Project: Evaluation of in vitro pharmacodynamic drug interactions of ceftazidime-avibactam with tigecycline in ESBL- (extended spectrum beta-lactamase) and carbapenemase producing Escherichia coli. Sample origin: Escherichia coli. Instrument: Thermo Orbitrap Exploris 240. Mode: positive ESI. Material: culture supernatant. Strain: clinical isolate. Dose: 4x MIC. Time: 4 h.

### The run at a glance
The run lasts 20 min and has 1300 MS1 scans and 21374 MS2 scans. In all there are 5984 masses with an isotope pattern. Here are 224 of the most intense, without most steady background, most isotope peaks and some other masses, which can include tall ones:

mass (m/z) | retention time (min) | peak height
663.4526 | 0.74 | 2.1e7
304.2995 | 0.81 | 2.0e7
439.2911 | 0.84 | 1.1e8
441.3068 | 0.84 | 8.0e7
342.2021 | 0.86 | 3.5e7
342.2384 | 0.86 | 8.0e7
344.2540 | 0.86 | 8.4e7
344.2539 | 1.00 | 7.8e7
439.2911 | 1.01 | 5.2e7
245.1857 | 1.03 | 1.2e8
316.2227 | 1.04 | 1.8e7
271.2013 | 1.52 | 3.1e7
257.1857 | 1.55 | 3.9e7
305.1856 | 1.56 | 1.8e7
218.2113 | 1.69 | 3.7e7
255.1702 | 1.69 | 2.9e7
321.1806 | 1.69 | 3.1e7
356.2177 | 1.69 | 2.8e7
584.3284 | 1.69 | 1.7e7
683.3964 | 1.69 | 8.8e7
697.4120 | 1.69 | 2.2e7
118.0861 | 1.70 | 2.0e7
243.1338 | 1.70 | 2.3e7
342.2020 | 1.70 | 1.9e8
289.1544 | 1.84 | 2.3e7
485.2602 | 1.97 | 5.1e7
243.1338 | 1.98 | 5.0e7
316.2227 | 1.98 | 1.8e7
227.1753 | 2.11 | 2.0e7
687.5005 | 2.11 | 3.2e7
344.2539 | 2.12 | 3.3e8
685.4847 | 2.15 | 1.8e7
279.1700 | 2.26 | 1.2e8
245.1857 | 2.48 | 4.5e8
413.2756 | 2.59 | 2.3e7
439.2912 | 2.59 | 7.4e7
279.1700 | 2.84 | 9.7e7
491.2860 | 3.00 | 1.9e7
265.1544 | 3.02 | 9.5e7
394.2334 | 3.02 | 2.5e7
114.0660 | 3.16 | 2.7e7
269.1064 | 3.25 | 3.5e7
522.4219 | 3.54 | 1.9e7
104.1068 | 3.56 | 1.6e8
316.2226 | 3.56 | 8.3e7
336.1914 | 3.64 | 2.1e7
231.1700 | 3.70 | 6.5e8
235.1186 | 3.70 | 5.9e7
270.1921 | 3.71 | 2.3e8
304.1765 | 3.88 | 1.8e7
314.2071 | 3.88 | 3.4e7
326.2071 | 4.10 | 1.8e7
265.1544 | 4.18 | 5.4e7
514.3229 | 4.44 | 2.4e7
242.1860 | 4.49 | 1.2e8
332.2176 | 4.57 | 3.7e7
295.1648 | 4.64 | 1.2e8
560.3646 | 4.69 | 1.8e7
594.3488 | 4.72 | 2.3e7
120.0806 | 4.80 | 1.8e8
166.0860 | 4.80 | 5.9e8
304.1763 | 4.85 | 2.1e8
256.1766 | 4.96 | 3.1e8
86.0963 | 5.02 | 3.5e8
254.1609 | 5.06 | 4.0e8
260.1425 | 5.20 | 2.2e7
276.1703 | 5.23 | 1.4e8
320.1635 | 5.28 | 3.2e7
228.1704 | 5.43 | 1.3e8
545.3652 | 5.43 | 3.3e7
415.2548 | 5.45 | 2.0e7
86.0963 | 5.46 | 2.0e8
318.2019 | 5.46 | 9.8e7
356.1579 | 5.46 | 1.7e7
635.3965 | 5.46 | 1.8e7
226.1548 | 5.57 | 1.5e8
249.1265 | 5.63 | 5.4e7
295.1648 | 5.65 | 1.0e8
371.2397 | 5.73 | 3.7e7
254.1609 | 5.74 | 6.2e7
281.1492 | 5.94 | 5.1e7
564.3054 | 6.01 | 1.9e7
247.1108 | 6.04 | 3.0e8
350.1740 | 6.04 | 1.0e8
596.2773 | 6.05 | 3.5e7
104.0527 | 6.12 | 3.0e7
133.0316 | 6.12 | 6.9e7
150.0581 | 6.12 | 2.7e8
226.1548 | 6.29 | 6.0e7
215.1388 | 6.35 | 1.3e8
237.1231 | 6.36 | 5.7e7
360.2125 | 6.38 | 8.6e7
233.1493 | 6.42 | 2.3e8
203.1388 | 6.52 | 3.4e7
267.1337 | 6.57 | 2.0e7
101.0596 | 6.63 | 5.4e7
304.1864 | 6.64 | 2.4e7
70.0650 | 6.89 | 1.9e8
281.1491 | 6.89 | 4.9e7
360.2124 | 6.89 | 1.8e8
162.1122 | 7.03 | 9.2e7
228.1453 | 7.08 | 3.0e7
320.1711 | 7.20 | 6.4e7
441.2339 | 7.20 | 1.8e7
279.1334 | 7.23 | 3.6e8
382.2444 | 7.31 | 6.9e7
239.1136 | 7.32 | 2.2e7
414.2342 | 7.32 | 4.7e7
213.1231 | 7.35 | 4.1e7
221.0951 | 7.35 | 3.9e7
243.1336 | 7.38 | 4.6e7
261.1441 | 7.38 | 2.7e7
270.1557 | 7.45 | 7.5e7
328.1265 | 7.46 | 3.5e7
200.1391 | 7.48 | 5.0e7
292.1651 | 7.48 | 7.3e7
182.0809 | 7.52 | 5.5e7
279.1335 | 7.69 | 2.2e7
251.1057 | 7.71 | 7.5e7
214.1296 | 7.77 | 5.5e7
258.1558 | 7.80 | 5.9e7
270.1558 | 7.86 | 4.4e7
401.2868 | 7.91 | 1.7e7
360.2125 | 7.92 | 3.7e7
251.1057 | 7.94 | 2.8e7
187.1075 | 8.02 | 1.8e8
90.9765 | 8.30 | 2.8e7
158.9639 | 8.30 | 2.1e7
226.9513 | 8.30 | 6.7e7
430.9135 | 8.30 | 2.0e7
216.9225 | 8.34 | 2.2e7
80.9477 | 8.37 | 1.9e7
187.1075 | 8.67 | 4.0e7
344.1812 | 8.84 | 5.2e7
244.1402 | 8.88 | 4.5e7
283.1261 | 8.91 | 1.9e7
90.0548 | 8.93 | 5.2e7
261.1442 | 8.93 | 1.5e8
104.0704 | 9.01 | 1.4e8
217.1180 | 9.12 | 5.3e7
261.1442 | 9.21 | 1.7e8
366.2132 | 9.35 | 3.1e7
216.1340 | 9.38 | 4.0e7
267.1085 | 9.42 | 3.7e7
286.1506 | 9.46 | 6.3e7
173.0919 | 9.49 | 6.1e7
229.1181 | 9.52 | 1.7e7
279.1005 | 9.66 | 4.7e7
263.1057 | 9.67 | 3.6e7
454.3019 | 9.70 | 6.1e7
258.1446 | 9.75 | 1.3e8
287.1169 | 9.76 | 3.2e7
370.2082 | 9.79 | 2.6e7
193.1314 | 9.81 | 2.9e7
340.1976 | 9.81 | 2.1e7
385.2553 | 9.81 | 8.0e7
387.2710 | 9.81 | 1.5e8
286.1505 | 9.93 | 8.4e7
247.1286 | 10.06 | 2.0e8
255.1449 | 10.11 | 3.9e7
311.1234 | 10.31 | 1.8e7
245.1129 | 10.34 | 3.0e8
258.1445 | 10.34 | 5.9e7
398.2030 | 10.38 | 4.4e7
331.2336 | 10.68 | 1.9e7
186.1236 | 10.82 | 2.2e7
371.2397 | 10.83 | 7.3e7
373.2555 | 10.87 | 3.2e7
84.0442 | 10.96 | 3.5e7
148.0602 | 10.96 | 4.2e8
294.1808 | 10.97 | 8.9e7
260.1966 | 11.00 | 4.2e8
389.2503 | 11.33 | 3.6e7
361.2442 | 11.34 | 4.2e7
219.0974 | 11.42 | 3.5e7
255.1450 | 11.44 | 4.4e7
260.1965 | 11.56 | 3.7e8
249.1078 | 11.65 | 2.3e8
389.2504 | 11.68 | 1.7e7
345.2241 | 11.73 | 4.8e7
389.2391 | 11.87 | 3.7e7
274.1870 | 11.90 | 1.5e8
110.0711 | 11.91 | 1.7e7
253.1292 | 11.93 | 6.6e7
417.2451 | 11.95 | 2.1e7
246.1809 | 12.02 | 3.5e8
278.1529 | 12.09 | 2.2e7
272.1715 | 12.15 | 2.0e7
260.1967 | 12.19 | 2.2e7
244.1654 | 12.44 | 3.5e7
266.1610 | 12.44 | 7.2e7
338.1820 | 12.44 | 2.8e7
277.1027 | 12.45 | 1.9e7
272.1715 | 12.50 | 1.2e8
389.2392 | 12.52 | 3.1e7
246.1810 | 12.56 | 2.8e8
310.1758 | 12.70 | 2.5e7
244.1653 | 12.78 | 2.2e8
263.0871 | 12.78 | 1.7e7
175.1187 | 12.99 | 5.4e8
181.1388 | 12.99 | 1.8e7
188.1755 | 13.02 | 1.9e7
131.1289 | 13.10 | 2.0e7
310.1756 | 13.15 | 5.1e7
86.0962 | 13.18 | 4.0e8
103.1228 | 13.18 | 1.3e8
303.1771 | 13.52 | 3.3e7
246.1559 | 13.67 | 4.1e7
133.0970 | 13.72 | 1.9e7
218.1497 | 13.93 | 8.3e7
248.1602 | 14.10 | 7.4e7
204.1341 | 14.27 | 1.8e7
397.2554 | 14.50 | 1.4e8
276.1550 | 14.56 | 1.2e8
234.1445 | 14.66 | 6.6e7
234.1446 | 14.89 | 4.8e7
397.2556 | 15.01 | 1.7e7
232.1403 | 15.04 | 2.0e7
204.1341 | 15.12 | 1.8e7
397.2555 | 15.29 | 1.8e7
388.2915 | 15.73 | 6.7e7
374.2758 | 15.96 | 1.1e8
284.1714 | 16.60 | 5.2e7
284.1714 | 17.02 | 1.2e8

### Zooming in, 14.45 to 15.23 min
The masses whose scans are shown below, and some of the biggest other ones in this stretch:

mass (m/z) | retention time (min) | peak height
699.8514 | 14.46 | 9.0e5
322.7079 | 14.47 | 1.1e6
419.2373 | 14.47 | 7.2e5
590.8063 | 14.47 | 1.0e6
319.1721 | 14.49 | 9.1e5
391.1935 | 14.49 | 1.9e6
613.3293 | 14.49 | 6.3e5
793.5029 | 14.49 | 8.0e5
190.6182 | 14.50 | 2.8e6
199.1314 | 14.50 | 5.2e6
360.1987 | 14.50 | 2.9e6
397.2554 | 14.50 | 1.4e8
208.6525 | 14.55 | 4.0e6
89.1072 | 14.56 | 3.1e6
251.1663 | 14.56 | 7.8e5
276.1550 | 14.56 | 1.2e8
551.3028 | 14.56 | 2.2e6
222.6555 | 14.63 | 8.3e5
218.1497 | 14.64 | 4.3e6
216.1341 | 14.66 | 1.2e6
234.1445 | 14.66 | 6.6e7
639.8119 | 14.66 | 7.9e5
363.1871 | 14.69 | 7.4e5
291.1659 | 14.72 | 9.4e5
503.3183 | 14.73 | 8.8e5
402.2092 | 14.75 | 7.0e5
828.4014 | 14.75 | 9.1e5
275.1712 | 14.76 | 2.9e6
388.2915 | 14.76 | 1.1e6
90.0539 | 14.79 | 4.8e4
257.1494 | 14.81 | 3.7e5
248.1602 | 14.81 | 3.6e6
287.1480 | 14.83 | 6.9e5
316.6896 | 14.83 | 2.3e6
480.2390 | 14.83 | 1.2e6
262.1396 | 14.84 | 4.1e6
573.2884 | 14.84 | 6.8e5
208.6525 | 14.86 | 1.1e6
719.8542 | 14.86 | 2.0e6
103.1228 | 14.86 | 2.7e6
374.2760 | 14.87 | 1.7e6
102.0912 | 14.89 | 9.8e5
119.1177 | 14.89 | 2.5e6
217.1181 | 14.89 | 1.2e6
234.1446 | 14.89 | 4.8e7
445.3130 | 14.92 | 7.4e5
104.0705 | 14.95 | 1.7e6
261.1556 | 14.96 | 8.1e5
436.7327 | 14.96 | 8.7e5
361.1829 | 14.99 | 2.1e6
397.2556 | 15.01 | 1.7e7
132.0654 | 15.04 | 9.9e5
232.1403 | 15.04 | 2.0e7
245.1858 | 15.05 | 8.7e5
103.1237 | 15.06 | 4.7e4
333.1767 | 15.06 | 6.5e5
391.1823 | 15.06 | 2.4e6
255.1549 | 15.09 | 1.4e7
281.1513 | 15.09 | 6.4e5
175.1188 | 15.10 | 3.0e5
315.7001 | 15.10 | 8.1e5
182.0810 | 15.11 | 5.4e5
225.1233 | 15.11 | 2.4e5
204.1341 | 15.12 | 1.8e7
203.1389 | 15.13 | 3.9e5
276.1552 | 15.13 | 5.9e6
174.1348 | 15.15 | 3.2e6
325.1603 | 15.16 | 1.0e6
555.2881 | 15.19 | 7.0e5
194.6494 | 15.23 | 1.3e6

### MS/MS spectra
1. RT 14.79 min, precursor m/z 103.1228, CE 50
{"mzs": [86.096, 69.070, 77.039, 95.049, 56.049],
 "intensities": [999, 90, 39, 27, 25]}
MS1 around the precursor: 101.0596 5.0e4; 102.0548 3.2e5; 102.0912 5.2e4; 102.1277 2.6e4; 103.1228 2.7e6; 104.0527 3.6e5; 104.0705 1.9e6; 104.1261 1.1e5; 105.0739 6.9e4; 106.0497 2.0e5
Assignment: [M+H]+ of C5H14N2, probably Cadaverine, NCCCCCN.
Possible structures for C5H14N2 [M+H]+ (probability):
0.86 Cadaverine, NCCCCCN
0.14 not listed
Peak assignments:
86.096: C5H12N+ loss of NH3

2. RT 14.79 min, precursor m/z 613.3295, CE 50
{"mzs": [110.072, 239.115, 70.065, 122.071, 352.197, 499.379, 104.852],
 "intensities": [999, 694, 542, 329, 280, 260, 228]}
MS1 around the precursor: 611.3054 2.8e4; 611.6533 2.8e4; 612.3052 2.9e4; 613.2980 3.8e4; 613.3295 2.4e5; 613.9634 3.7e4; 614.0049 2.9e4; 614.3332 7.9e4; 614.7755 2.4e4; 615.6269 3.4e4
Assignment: Likely formula C26H44N8O9 ([M+H]+, ion C26H45N8O9+). This scan alone may not settle the call.
Peak assignments:
239.115: C10H15N4O3+
122.071: C6H8N3+
110.072: C5H8N3+
70.065: C4H8N+

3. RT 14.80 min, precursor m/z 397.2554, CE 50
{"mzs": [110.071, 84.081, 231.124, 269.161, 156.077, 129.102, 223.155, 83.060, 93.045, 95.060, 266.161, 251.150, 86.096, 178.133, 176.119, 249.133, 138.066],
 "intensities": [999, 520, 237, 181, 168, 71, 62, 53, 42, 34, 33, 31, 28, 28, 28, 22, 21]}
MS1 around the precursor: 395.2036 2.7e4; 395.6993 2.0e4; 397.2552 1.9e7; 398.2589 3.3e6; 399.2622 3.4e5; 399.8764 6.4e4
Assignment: Tentatively CC(C)CC(NC(=O)C(Cc1cnc[nH]1)NC(=O)C(N)CCCCN)C(=O)O or a related isomer (C18H32N6O4, [M+H]+).
Peak assignments:
269.161: C12H21N4O3+
223.155: C11H19N4O+
156.077: C6H10N3O2+
129.102: C6H13N2O+
110.071: C5H8N3+
93.045: C5H5N2+
84.081: C5H10N+
83.060: C4H7N2+

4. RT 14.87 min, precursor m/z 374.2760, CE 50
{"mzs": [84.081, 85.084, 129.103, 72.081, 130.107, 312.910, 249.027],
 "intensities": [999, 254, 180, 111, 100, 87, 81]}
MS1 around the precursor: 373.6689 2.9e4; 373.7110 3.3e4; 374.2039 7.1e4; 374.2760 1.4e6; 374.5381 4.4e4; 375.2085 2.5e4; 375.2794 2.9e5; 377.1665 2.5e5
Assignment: Ion formula probably C17H36N5O4+.
Peak assignments:
129.103: C6H13N2O+
84.081: C5H10N+
72.081: C4H10N+

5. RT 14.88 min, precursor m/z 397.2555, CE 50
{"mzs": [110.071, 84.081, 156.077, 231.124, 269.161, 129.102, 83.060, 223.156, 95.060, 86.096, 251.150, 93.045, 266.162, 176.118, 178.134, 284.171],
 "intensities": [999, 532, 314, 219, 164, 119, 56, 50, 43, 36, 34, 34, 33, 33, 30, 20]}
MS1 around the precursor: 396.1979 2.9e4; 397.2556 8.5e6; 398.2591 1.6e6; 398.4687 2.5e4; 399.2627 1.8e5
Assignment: Tentatively CC(C)CC(NC(=O)C(Cc1cnc[nH]1)NC(=O)C(N)CCCCN)C(=O)O or a related isomer (C18H32N6O4, [M+H]+).
Peak assignments:
269.161: C12H21N4O3+
223.156: C11H19N4O+
156.077: C6H10N3O2+
129.102: C6H13N2O+
110.071: C5H8N3+
95.060: C5H7N2+
84.081: C5H10N+
83.060: C4H7N2+

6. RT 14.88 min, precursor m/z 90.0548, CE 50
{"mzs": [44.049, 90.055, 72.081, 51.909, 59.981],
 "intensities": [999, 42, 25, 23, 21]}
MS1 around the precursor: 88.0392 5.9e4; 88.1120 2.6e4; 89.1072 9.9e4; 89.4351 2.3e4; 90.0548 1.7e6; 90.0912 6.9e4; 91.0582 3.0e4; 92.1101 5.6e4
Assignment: Likely formula C3H7NO2 ([M+H]+, ion C3H8NO2+).
Possible structures for C3H7NO2 [M+H]+ (probability):
0.36 Sarcosine, CNCC(=O)O
0.64 not listed
Peak assignments:
90.055: C3H8NO2+ (precursor)
44.049: C2H6N+ loss of CH2O2

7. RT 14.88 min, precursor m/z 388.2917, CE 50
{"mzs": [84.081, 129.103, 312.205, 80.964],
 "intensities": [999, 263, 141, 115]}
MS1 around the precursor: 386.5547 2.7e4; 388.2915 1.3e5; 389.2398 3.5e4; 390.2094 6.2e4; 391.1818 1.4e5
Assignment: Ion formula probably C18H38N5O4+. This scan alone may not settle the call.
Peak assignments:
129.103: C6H13N2O+
84.081: C5H10N+

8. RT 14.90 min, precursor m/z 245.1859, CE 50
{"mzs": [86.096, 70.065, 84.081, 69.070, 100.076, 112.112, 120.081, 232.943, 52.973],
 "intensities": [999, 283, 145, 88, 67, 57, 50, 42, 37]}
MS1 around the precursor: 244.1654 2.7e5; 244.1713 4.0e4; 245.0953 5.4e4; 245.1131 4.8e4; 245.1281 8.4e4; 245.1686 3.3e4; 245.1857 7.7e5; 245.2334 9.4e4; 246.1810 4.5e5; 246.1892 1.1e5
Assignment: Tentatively H-Leu-Ile-OH, CCC(C)C(NC(=O)C(N)CC(C)C)C(=O)O or a related isomer (C12H24N2O3, [M+H]+).
Peak assignments:
120.081: C8H10N+
112.112: C7H14N+
100.076: C5H10NO+
86.096: C5H12N+
84.081: C5H10N+
70.065: C4H8N+
69.070: C5H9+

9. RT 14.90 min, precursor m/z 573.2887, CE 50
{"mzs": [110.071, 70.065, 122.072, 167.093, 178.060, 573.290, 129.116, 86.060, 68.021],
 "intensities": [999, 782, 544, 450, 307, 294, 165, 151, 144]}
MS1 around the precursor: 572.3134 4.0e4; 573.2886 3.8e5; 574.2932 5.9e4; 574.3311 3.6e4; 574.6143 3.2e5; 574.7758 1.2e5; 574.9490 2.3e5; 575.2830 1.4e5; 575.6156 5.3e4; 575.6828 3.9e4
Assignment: Ion formula probably C25H37N10O6+. This scan alone may not settle the call.
Peak assignments:
573.290: C25H37N10O6+ (precursor)
178.060: C8H8N3O2+
167.093: C7H11N4O+
122.072: C6H8N3+
110.071: C5H8N3+
86.060: C4H8NO+
70.065: C4H8N+

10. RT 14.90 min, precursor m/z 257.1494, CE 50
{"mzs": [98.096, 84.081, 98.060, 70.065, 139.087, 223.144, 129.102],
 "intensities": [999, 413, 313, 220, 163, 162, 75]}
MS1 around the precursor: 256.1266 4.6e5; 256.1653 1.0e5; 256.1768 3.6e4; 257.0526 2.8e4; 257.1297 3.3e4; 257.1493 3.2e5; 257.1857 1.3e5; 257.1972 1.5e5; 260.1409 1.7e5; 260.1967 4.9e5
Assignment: Likely formula C12H20N2O4 ([M+H]+, ion C12H21N2O4+). Likely class: Carboxylic acids and derivatives. The spectrum may be mixed.
Possible structures for C12H20N2O4 [M+H]+ (probability):
0.10 CCC(C)C(NC(=O)CN1CCCC1=O)C(=O)O
0.06 CC(C)CC(NC(=O)C1CCCN1C=O)C(=O)O (in silico)
0.05 CCC(C)C(NC(=O)C1CCCN1C=O)C(=O)O (in silico)
0.03 CC(C)CC(NC(=O)CN1CCCC1=O)C(=O)O
0.76 not listed
Peak assignments:
139.087: C7H11N2O+
129.102: C6H13N2O+
98.096: C6H12N+
98.060: C5H8NO+
84.081: C5H10N+
70.065: C4H8N+

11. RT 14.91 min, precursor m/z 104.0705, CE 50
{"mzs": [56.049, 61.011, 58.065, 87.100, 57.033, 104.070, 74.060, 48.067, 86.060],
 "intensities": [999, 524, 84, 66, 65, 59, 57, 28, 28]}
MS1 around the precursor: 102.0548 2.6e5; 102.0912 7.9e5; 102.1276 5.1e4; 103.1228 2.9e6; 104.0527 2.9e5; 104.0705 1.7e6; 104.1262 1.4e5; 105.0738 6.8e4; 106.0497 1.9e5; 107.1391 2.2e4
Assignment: Likely formula C4H9NO2 ([M+H]+, ion C4H10NO2+).
Possible structures for C4H9NO2 [M+H]+ (probability):
0.11 (3-aminooxetan-3-yl)methanol, NC1(CO)COC1
0.89 not listed
Peak assignments:
104.070: C4H10NO2+ (precursor)
74.060: C3H8NO+ loss of CH2O
58.065: C3H8N+ loss of CH2O2
57.033: C3H5O+ loss of CH5NO
56.049: C3H6N+ loss of CH4O2

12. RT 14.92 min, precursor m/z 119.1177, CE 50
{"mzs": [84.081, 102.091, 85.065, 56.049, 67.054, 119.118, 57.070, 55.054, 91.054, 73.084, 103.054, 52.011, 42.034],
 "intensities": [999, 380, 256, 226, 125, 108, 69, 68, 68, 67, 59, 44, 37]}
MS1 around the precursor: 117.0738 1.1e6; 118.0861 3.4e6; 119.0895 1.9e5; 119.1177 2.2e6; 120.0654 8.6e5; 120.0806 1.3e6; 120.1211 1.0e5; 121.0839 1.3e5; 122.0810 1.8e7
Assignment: Likely formula C5H14N2O ([M+H]+, ion C5H15N2O+).
Possible structures for C5H14N2O [M+H]+ (probability):
0.10 3-Hydroxycadaverine, NCCC(O)CCN
0.04 1,4-diaminopentan-3-ol, CC(N)C(O)CCN
0.86 not listed
Peak assignments:
119.118: C5H15N2O+ (precursor)
102.091: C5H12NO+ loss of NH3
84.081: C5H10N+ loss of H2O + NH3
57.070: C4H9+ loss of CH6N2O
56.049: C3H6N+
55.054: C4H7+

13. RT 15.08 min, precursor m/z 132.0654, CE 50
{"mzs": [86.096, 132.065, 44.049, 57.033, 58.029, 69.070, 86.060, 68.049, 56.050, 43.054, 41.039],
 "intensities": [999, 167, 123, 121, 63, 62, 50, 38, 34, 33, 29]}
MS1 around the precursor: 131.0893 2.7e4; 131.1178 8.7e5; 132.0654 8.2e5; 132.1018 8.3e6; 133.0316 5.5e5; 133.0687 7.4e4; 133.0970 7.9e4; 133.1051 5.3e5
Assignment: Ion formula C5H10NO3+; adduct and structure open. Some main peaks are unassigned, so the spectrum may be mixed. The spectrum may be mixed.

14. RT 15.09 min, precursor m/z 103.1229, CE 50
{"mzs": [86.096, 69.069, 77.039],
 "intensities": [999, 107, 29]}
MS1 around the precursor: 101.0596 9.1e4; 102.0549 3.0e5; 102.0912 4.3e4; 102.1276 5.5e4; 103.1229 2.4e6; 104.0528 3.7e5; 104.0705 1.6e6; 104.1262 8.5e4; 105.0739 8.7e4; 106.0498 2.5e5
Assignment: [M+H]+ of C5H14N2, probably Cadaverine, NCCCCCN.
Possible structures for C5H14N2 [M+H]+ (probability):
0.86 Cadaverine, NCCCCCN
0.14 not listed
Peak assignments:
86.096: C5H12N+ loss of NH3

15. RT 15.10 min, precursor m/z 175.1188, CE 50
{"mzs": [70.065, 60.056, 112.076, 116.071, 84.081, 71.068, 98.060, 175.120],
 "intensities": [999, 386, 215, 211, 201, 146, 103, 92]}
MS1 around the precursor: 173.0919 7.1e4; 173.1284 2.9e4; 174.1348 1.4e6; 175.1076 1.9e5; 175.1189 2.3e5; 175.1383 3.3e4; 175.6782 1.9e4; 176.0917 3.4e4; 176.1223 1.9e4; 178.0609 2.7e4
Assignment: [M+H]+ of C6H14N4O2, probably Arginine, NC(N)=NCCCC(N)C(=O)O.
Possible structures for C6H14N4O2 [M+H]+ (probability):
0.80 Arginine, NC(N)=NCCCC(N)C(=O)O
0.20 not listed
Peak assignments:
175.120: C6H15N4O2+ (precursor)
116.071: C5H10NO2+ loss of CH5N3
98.060: C5H8NO+ loss of CH7N3O
84.081: C5H10N+ loss of CH5N3O2
70.065: C4H8N+

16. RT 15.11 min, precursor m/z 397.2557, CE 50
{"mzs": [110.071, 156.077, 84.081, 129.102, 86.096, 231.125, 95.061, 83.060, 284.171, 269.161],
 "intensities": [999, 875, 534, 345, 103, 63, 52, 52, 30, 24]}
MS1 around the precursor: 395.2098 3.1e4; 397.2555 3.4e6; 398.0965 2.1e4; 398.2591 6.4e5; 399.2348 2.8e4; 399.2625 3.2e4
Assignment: Tentatively CC(C)CC(NC(=O)C(Cc1cnc[nH]1)NC(=O)C(N)CCCCN)C(=O)O or a related isomer (C18H32N6O4, [M+H]+). Likely class: Polypeptides.
Peak assignments:
156.077: C6H10N3O2+
129.102: C6H13N2O+
110.071: C5H8N3+
95.061: C5H7N2+
86.096: C5H12N+
84.081: C5H10N+
83.060: C4H7N2+

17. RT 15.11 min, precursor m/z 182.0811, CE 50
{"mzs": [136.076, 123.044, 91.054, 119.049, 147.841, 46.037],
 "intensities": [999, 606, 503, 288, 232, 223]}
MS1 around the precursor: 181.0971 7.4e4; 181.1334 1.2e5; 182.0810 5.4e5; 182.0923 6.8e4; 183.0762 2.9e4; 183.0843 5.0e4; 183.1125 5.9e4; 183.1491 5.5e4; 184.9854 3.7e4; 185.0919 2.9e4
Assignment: [M+H]+ of C9H11NO3, probably Tyrosine, NC(Cc1ccc(O)cc1)C(=O)O.
Possible structures for C9H11NO3 [M+H]+ (probability):
0.90 Tyrosine, NC(Cc1ccc(O)cc1)C(=O)O
0.10 not listed
Peak assignments:
136.076: C8H10NO+ tyrosine immonium
123.044: C7H7O2+ loss of C2H5NO
119.049: C8H7O+ loss of CH5NO2
91.054: C7H7+ benzyl/tropylium

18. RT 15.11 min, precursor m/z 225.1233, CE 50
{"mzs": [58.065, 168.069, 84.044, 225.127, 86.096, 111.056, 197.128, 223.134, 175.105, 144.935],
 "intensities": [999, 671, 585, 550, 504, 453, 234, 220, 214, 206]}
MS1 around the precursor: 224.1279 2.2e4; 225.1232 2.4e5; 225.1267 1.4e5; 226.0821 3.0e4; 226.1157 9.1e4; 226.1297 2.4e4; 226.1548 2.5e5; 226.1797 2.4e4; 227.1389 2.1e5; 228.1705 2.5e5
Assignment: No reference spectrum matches. Formula: undetermined. Losses from the precursor: CO to 197.128. By mass alone: 86.096 C5H12N+, 84.044 C4H6NO+, 58.065 C3H8N+.

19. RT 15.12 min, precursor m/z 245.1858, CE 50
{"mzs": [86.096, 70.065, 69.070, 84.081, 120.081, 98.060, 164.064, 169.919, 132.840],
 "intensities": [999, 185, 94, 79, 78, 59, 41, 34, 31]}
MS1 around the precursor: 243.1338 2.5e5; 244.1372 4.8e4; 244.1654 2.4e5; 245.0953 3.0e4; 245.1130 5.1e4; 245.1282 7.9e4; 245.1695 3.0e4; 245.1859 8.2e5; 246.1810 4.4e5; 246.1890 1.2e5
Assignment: Tentatively H-Leu-Ile-OH, CCC(C)C(NC(=O)C(N)CC(C)C)C(=O)O or a related isomer (C12H24N2O3, [M+H]+). Likely class: Carboxylic acids and derivatives.
Peak assignments:
120.081: C8H10N+
98.060: C5H8NO+
86.096: C5H12N+
84.081: C5H10N+
70.065: C4H8N+
69.070: C5H9+

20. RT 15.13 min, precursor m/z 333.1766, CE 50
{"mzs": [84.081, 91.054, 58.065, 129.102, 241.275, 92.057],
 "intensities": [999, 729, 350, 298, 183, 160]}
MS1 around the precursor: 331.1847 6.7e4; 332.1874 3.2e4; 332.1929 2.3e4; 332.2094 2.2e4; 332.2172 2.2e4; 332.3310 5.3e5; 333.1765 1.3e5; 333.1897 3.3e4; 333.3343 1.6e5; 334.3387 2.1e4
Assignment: Likely formula C13H24N4O6 ([M+H]+, ion C13H25N4O6+). The spectrum may be mixed.
Peak assignments:
129.102: C6H13N2O+
91.054: C7H7+
84.081: C5H10N+
58.065: C3H8N+

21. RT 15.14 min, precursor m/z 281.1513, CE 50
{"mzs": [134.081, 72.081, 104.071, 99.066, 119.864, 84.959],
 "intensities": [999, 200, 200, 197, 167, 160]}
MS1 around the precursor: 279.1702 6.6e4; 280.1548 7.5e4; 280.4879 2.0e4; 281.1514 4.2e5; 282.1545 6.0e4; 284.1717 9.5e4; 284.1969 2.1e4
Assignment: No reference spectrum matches. Formula: undetermined. By mass alone: 134.081 C5H12NO3+, 104.071 C4H10NO2+, 72.081 C4H10N+.

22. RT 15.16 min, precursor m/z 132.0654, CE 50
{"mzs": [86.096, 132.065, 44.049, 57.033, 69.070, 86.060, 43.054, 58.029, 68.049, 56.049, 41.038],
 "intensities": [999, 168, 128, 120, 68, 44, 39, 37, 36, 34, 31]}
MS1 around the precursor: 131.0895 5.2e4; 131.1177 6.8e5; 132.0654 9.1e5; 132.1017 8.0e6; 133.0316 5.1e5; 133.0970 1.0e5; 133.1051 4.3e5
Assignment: Ion formula C5H10NO3+; adduct and structure open. Some main peaks are unassigned, so the spectrum may be mixed. The spectrum may be mixed.

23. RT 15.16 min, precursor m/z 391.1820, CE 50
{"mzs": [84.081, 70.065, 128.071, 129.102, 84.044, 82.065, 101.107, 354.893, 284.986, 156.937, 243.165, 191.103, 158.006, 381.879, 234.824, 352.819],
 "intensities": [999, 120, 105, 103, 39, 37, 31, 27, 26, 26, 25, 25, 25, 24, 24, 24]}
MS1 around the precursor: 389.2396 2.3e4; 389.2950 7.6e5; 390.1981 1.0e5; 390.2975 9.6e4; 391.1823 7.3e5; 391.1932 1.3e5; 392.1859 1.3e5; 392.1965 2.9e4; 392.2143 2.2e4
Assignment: Likely formula C15H26N4O8 ([M+H]+, ion C15H27N4O8+).
Possible structures for C15H26N4O8 [M+H]+ (probability):
0.14 Lys-Asp-Glu, NCCCCC(N)C(=O)NC(CC(=O)O)C(=O)NC(CCC(=O)O)C(=O)O
0.06 Lys-Glu-Asp, NCCCCC(N)C(=O)NC(CCC(=O)O)C(=O)NC(CC(=O)O)C(=O)O
0.80 not listed
Peak assignments:
129.102: C6H13N2O+
128.071: C6H10NO2+
84.081: C5H10N+
70.065: C4H8N+

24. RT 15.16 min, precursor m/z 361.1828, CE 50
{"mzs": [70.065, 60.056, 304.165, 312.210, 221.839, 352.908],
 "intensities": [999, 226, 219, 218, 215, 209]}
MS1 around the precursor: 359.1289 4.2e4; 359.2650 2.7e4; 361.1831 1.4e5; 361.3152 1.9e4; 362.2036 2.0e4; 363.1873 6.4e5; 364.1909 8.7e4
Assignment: Likely formula C13H24N6O6 ([M+H]+, ion C13H25N6O6+). This scan alone may not settle the call.
Peak assignments:
70.065: C4H8N+

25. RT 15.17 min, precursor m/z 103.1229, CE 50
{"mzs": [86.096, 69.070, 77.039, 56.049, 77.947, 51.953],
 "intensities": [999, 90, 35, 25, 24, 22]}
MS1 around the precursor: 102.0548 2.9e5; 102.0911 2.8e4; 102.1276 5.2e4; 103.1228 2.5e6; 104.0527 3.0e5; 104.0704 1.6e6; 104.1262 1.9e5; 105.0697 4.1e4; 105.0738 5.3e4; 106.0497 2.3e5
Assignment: [M+H]+ of C5H14N2, probably Cadaverine, NCCCCCN.
Possible structures for C5H14N2 [M+H]+ (probability):
0.86 Cadaverine, NCCCCCN
0.14 not listed
Peak assignments:
86.096: C5H12N+ loss of NH3

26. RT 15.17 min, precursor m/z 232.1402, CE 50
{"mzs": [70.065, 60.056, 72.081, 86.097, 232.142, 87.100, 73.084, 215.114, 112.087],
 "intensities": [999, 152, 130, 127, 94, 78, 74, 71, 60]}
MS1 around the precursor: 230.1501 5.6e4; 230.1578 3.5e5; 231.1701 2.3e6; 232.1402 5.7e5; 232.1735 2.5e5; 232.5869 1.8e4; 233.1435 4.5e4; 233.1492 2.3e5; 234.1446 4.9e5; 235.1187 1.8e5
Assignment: Tentatively Arginylglycine, N=C(N)NCCCC(N)C(=O)NCC(=O)O or a related isomer (C8H17N5O3, [M+H]+). Likely class: Carboxylic acids and derivatives.
Peak assignments:
232.142: C8H18N5O3+ (precursor)
215.114: C8H15N4O3+ loss of NH3
112.087: C5H10N3+
86.097: C5H12N+
72.081: C4H10N+
70.065: C4H8N+

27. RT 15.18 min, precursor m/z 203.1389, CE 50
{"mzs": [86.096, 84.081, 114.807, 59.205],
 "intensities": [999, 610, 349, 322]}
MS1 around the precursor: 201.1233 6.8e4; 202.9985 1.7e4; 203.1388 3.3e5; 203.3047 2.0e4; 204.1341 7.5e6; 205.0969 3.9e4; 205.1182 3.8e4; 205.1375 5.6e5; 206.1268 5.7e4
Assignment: Ion formula C9H19N2O3+; adduct and structure open. This scan alone may not settle the call.
Possible structures for C9H18N2O3 [M+H]+ (probability):
0.25 Ala-Ile, CCC(C)C(NC(=O)C(C)N)C(=O)O
0.09 Ala-Leu, CC(C)CC(NC(=O)C(C)N)C(=O)O
0.08 H-Beta-Ala-Leu-OH, CC(C)CC(NC(=O)CCN)C(=O)O
0.58 not listed
Peak assignments:
86.096: C5H12N+
84.081: C5H10N+

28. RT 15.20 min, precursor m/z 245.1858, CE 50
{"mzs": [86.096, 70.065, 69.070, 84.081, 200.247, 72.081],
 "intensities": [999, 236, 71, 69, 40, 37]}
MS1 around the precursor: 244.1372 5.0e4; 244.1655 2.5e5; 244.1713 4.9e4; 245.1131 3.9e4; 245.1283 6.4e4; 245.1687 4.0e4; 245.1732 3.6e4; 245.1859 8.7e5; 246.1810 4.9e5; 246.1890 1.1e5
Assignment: Tentatively H-Leu-Ile-OH, CCC(C)C(NC(=O)C(N)CC(C)C)C(=O)O or a related isomer (C12H24N2O3, [M+H]+).
Peak assignments:
86.096: C5H12N+
84.081: C5H10N+
70.065: C4H8N+
69.070: C5H9+

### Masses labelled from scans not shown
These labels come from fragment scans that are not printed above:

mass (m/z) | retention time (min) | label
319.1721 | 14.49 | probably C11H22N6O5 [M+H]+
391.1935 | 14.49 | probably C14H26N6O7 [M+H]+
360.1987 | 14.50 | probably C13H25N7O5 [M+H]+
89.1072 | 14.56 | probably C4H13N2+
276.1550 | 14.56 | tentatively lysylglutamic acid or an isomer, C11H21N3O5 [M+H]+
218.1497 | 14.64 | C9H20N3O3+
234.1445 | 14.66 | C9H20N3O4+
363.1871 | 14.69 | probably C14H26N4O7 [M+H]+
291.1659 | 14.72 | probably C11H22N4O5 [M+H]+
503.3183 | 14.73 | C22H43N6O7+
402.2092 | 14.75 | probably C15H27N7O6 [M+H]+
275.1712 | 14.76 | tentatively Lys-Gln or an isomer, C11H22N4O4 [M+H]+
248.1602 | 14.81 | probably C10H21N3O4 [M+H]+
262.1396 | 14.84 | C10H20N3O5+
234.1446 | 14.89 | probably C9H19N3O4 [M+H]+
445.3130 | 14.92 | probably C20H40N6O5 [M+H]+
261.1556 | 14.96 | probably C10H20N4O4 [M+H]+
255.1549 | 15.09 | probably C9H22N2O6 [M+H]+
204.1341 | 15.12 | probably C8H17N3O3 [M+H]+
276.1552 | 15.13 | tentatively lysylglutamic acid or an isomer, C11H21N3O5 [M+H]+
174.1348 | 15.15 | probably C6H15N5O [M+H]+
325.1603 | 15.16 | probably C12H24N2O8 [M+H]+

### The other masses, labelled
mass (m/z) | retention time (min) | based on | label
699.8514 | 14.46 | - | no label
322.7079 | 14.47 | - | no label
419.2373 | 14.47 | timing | probably [M+Na]+ of the molecule that gives 397.2554 (C18H32N6O4)
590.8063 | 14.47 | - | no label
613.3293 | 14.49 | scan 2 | probably C26H44N8O9 [M+H]+
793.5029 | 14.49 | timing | probably [2M+H]+ of the molecule that gives 397.2554 (C18H32N6O4)
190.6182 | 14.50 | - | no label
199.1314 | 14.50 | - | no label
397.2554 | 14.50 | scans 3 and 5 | tentatively CC(C)CC(NC(=O)C(Cc1cnc[nH]1)NC(=O)C(N)CCCCN)C(=O)O or an isomer, C18H32N6O4 [M+H]+
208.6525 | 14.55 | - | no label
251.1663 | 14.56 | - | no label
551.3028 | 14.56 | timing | probably [2M+H]+ of the molecule that gives 276.1550 (tentatively lysylglutamic acid or an isomer)
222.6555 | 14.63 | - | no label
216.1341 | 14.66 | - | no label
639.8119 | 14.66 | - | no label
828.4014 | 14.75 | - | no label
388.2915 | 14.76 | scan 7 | tentatively C18H38N5O4+
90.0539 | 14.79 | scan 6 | probably C3H7NO2 [M+H]+
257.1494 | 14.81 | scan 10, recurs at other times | probably C12H20N2O4 [M+H]+ (the spectrum may be mixed) (perhaps background, or a peak's tail)
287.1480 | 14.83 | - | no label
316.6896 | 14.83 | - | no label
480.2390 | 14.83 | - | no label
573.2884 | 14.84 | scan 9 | tentatively C25H37N10O6+
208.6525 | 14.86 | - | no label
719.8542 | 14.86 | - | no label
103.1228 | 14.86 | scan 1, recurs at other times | likely Cadaverine, C5H14N2 [M+H]+ (perhaps background, or a peak's tail)
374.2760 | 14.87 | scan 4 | tentatively C17H36N5O4+
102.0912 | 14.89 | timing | probably [M+H-NH3]+ of the molecule that gives 119.1177 (C5H14N2O)
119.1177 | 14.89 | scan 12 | probably C5H14N2O [M+H]+
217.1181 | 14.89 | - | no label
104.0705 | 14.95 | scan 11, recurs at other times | probably C4H9NO2 [M+H]+ (perhaps background, or a peak's tail)
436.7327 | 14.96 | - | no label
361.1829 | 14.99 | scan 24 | probably C13H24N6O6 [M+H]+
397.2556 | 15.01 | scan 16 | tentatively CC(C)CC(NC(=O)C(Cc1cnc[nH]1)NC(=O)C(N)CCCCN)C(=O)O or an isomer, C18H32N6O4 [M+H]+
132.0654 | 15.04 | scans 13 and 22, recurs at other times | probably C5H10NO3+ (the spectrum may be mixed) (perhaps background, or a peak's tail)
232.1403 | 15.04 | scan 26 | tentatively Arginylglycine or an isomer, C8H17N5O3 [M+H]+
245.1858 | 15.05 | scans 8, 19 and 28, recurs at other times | tentatively H-Leu-Ile-OH or an isomer, C12H24N2O3 [M+H]+ (perhaps background, or a peak's tail)
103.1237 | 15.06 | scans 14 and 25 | likely Cadaverine, C5H14N2 [M+H]+
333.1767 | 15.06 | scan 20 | probably C13H24N4O6 [M+H]+ (the spectrum may be mixed)
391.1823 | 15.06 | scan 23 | probably C15H26N4O8 [M+H]+
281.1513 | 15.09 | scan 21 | no label
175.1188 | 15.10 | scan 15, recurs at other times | likely Arginine, C6H14N4O2 [M+H]+ (perhaps background, or a peak's tail)
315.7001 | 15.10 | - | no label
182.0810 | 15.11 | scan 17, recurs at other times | likely Tyrosine, C9H11NO3 [M+H]+ (perhaps background, or a peak's tail)
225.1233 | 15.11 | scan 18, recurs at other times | no label (perhaps background, or a peak's tail)
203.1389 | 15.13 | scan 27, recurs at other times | probably C9H19N2O3+ (perhaps background, or a peak's tail)
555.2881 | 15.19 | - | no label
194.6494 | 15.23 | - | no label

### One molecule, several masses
- At 14.50 min, 3 masses probably come from one molecule, tentatively CC(C)CC(NC(=O)C(Cc1cnc[nH]1)NC(=O)C(N)CCCCN)C(=O)O or an isomer (C18H32N6O4): 397.2554 [M+H]+, 419.2373 [M+Na]+ and 793.5029 [2M+H]+.
- At 14.56 min, 2 masses probably come from one molecule, tentatively lysylglutamic acid or an isomer (C11H21N3O5): 276.1550 [M+H]+ and 551.3028 [2M+H]+.
- At 14.89 min, 2 masses probably come from one molecule, C5H14N2O: 119.1177 [M+H]+ and 102.0912 [M+H-NH3]+.